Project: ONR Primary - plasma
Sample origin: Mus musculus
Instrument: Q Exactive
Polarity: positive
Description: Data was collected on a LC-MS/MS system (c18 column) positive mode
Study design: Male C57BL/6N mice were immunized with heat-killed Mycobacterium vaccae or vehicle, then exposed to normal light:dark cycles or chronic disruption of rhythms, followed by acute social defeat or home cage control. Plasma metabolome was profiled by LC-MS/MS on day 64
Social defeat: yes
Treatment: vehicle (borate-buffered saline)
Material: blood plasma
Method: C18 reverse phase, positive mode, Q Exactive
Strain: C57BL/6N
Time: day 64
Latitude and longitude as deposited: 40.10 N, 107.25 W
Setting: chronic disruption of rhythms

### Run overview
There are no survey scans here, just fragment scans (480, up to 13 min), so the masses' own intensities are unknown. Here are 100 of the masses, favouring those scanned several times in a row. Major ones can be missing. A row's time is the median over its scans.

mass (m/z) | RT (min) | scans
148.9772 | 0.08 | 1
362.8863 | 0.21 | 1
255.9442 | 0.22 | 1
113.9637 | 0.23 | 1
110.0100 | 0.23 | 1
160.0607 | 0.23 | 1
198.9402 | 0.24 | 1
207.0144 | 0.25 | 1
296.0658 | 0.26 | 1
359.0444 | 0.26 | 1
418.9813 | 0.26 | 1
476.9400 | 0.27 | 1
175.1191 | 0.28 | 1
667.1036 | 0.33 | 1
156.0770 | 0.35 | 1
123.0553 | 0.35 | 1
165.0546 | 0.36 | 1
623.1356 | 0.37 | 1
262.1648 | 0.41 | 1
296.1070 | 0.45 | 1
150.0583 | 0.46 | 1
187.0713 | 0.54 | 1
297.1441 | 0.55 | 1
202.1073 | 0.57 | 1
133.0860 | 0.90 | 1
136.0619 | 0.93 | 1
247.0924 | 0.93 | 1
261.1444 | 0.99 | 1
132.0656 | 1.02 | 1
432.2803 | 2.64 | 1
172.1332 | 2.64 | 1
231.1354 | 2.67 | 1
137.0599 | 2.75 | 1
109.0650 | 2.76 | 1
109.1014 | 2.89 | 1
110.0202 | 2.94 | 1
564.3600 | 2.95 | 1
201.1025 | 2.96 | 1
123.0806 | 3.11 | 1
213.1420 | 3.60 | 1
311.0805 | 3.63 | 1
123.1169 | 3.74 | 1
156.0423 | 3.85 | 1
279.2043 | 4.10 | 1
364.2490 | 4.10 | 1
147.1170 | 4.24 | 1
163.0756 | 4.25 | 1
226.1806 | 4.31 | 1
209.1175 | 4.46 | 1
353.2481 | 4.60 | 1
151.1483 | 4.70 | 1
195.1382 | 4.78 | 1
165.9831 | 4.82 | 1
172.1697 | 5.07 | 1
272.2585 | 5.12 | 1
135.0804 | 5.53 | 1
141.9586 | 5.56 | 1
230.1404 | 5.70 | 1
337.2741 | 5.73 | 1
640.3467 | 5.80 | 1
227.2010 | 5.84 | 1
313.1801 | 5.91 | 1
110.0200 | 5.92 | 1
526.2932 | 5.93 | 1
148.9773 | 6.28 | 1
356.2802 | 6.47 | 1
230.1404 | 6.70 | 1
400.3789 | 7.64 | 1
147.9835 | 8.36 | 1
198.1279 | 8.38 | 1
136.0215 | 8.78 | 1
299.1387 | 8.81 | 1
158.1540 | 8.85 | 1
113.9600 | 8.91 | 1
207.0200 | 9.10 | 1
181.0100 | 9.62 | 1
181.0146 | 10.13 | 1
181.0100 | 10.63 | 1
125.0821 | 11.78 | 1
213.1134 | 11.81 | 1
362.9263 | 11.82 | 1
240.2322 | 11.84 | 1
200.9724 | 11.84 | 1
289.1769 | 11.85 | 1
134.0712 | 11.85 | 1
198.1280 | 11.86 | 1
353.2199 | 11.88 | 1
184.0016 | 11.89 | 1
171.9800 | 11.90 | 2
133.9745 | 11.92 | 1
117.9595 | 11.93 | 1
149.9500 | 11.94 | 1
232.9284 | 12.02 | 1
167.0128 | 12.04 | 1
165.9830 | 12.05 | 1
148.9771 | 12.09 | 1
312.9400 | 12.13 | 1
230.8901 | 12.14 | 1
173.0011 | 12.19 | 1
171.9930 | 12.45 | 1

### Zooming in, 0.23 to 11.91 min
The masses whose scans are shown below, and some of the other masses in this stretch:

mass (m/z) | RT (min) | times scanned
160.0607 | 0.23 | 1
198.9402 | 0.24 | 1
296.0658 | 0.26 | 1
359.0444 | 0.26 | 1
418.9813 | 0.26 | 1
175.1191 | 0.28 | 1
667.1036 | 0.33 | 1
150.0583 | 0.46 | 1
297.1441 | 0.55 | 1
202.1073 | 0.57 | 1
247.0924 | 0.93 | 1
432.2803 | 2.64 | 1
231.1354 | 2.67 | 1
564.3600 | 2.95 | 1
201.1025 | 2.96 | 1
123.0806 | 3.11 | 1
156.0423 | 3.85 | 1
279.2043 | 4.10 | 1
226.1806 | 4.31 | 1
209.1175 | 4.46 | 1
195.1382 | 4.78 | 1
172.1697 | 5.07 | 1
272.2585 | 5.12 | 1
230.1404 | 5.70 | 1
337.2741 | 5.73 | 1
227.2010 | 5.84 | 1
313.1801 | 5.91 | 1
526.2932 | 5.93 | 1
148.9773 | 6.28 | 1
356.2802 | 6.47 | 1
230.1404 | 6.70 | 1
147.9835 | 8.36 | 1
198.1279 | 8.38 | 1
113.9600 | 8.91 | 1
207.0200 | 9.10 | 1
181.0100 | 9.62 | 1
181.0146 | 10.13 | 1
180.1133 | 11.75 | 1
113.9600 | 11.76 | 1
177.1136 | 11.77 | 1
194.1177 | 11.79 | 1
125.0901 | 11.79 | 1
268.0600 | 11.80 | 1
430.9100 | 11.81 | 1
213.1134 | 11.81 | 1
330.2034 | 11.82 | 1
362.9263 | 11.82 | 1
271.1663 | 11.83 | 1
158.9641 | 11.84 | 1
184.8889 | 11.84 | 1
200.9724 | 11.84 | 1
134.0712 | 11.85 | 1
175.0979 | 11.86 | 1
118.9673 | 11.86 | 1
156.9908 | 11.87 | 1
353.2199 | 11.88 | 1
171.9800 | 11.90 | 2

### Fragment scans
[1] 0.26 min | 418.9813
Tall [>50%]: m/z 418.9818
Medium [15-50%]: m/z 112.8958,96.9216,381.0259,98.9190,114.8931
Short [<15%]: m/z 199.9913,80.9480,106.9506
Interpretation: Reads as inorganic or metal-containing ion. Estimated probability 0.80.

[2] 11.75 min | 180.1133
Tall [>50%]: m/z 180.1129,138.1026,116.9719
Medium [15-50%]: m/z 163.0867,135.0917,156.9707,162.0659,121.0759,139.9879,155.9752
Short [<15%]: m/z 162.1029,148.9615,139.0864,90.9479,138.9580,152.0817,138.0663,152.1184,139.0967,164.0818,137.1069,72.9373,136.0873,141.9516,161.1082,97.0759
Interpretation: Ion formula probably C9H14N3O+. Estimated probability 0.64.
Peak formulas, by exact mass: 180.1129: C9H14N3O+ (precursor); 164.0818: C8H10N3O+ (CH4 lost); 163.0867: C9H11N2O+ (NH3 lost); 162.1029: C9H12N3+ (H2O lost); 152.1184: C8H14N3+ (CO lost); 152.0817: C7H10N3O+ (C2H4 lost); 139.0864: C7H11N2O+ (C2H3N lost); 138.1026: C7H12N3+ (C2H2O lost); 138.0663: C6H8N3O+ (C3H6 lost); 137.1069: C8H13N2+ (HNCO lost); 136.0873: C7H10N3+ (C2H4O lost); 135.0917: C8H11N2+ (CH3NO lost); 121.0759: C7H9N2+ (C2H5NO lost); 97.0759: C5H9N2+ (C4H5NO lost)

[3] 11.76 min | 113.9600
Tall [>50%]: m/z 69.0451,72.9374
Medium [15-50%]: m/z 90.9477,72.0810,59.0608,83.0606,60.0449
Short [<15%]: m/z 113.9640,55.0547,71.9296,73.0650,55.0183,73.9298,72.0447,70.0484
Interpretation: Reads as inorganic or metal-containing ion. A better scan would help confirm this. Estimated probability 0.68.

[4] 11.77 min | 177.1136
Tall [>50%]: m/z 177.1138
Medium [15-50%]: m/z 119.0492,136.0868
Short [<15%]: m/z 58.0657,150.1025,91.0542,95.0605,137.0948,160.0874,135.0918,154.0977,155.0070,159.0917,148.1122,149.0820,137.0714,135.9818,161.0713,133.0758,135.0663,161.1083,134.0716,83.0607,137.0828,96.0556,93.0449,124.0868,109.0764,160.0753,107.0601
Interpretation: Ion formula C9H13N4+; adduct and structure open. Estimated probability 0.93.
Peak formulas, by exact mass: 177.1138: C9H13N4+ (precursor); 160.0874: C9H10N3+ (NH3 lost); 150.1025: C8H12N3+ (HCN lost); 149.0820: C7H9N4+ (C2H4 lost); 137.0948: C7H11N3+•; 137.0828: C6H9N4+ (C3H4 lost); 136.0868: C7H10N3+ (C2H3N lost); 135.0918: C8H11N2+ (CH2N2 lost); 135.0663: C6H7N4+ (C3H6 lost); 134.0716: C7H8N3+ (C2H5N lost); 133.0758: C8H9N2+ (CH4N2 lost); 124.0868: C6H10N3+ (C3H3N lost); 109.0764: C6H9N2+ (C3H4N2 lost); 107.0601: C6H7N2+ (C3H6N2 lost); 96.0556: C4H6N3+ (C5H7N lost); 95.0605: C5H7N2+ (C4H6N2 lost); 93.0449: C5H5N2+ (C4H8N2 lost); 91.0542: C7H7+ (C2H6N4 lost); 83.0607: C4H7N2+ (C5H6N2 lost); 58.0657: C3H8N+

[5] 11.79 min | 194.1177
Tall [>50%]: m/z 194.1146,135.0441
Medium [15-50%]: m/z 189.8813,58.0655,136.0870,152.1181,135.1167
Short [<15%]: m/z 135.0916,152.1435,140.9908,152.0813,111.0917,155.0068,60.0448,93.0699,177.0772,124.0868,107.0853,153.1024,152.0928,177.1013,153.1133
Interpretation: Losses from the precursor: C3H9N to 135.0441. Fragments with one fitting formula: 152.1181 C8H14N3+, 135.1167 C10H15+, 135.0916 C8H11N2+, 124.0868 C6H10N3+, 107.0853 C8H11+, 93.0699 C7H9+, 60.0448 C2H6NO+, 58.0655 C3H8N+. No formula scored well. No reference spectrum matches.

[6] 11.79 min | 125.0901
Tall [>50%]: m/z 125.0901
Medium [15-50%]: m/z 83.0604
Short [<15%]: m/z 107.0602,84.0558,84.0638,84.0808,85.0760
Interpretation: Tentatively 2-amino-4,6-dimethylpyrimidine, Cc1cc(C)nc(N)n1 (C6H9N3, [M+H]+). Estimated probability 0.52. Class: Diazines. The selected precursor is its M+1 isotope peak.

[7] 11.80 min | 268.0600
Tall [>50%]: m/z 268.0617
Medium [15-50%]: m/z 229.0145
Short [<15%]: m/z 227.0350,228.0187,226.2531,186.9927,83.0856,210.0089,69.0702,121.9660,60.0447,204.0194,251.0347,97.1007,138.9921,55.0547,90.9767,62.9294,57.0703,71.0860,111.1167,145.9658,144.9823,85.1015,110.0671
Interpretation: Likely iron adduct ion: FeC9H16N4O2+. Estimated probability 0.74.

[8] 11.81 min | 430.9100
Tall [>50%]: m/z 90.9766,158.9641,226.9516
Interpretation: Reads as salt cluster ion. Estimated probability 0.80.

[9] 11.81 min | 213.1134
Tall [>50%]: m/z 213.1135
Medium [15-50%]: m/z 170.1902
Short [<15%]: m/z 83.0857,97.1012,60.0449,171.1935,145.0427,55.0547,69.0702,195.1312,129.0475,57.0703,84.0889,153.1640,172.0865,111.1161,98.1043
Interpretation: Ion formula probably C12H13N4+. This ion alone may not settle the call.

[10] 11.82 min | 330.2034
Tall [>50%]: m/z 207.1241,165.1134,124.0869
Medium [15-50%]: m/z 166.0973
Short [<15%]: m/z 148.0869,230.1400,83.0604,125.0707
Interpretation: Ion formula probably C16H24N7O+. This ion alone may not settle the call. Estimated probability 0.83.
Peak formulas, by exact mass: 230.1400: C12H16N5+; 207.1241: C10H15N4O+; 166.0973: C8H12N3O+; 165.1134: C8H13N4+; 148.0869: C8H10N3+; 125.0707: C6H9N2O+; 124.0869: C6H10N3+; 83.0604: C4H7N2+

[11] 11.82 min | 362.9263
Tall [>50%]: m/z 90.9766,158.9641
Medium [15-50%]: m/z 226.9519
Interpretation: Reads as salt cluster ion. Estimated probability 0.94.

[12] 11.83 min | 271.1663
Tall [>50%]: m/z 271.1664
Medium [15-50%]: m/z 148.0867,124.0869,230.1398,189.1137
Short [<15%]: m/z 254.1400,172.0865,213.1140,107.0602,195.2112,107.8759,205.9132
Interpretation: Ion formula probably C14H19N6+. Estimated probability 0.58.
Peak formulas, by exact mass: 271.1664: C14H19N6+ (precursor); 254.1400: C14H16N5+ (NH3 lost); 230.1398: C12H16N5+ (C2H3N lost); 213.1140: C12H13N4+ (C2H6N2 lost); 189.1137: C10H13N4+ (C4H6N2 lost); 172.0865: C10H10N3+ (C4H9N3 lost); 148.0867: C8H10N3+; 124.0869: C6H10N3+; 107.0602: C6H7N2+

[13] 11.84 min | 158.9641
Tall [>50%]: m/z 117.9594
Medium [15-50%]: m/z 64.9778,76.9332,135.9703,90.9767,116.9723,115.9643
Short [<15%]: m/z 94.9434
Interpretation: Reads as salt cluster ion. Estimated probability 0.80.

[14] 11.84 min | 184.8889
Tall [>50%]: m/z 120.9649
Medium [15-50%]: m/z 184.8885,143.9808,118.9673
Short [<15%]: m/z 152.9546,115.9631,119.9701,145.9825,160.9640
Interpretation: Reads as inorganic or metal-containing ion. Estimated probability 0.80.

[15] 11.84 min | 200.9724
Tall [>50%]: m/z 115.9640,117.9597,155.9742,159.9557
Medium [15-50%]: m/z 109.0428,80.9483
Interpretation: Reads as inorganic or metal-containing ion. Estimated probability 0.80.

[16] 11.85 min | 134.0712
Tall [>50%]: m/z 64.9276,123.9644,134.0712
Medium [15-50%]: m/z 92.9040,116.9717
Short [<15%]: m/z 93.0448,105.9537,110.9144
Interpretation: Reads as inorganic or metal-containing ion. Estimated probability 0.80.

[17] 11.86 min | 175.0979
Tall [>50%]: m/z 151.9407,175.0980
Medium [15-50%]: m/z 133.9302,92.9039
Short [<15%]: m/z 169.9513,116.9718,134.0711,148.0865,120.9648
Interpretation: Ion formula C9H11N4+; adduct and structure open. A better scan would help confirm this. Much of the strong signal is not assigned to this ion.

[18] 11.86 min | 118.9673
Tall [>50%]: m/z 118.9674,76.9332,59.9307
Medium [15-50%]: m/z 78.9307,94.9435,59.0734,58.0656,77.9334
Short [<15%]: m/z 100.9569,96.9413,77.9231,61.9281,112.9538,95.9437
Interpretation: Reads as inorganic or metal-containing ion. Estimated probability 0.80.

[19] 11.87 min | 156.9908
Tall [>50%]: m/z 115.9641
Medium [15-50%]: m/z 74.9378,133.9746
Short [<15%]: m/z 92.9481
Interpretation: Reads as inorganic or metal-containing ion. Estimated probability 0.80.

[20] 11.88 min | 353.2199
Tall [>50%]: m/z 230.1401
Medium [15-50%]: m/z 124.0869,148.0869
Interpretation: Ion formula probably C18H25N8+. This ion alone may not settle the call. Estimated probability 0.56.
Peak formulas, by exact mass: 230.1401: C12H16N5+; 148.0869: C8H10N3+; 124.0869: C6H10N3+

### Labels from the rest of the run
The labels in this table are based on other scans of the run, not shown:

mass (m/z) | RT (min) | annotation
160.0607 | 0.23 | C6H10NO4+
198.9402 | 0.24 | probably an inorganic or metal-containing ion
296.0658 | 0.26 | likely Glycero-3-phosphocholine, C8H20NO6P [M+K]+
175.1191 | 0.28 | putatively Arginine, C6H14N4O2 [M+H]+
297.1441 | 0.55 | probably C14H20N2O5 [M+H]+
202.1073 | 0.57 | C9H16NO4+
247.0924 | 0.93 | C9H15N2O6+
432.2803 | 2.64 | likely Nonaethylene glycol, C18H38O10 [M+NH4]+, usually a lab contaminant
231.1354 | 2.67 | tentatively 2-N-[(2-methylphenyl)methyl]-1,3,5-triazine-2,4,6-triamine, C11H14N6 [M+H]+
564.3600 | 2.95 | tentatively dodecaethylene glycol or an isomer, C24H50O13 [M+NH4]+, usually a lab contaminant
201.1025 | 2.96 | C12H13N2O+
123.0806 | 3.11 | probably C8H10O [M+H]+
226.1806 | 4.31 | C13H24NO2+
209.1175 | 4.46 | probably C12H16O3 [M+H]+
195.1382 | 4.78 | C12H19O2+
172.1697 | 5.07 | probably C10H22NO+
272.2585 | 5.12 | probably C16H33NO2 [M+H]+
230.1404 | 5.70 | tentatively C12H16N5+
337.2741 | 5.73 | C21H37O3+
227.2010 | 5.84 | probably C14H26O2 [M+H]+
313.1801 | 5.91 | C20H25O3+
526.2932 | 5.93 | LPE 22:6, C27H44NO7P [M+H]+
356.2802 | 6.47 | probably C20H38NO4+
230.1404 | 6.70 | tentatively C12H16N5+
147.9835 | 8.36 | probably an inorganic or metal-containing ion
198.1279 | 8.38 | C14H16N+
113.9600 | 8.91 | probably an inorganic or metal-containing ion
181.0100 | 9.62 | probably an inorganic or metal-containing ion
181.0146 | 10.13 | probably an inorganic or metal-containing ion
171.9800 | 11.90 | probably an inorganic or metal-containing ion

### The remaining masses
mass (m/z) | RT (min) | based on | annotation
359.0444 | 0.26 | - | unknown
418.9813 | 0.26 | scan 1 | probably an inorganic or metal-containing ion
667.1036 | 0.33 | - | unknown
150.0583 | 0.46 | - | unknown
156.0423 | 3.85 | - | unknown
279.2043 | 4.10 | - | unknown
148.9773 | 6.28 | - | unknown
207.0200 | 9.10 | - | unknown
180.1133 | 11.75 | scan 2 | tentatively C9H14N3O+
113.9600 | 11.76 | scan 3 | probably an inorganic or metal-containing ion
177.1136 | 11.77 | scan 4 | C9H13N4+
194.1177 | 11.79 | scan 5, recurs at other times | unknown (perhaps background, or a peak's tail)
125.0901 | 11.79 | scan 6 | perhaps an isotope peak of C6H10N3+
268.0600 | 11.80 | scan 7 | probably an iron adduct ion
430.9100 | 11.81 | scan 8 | probably a salt cluster ion
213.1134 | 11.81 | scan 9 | tentatively C12H13N4+
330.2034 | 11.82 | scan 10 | tentatively C16H24N7O+
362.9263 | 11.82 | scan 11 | probably a salt cluster ion
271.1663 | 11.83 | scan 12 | tentatively C14H19N6+
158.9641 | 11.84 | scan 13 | probably a salt cluster ion
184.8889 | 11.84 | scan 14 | probably an inorganic or metal-containing ion
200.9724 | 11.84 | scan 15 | probably an inorganic or metal-containing ion
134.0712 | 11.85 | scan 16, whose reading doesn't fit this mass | unknown
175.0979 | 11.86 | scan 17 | probably C9H11N4+ (the spectrum may be mixed)
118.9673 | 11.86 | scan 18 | probably an inorganic or metal-containing ion
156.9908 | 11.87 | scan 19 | probably an inorganic or metal-containing ion
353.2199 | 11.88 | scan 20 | tentatively C18H25N8+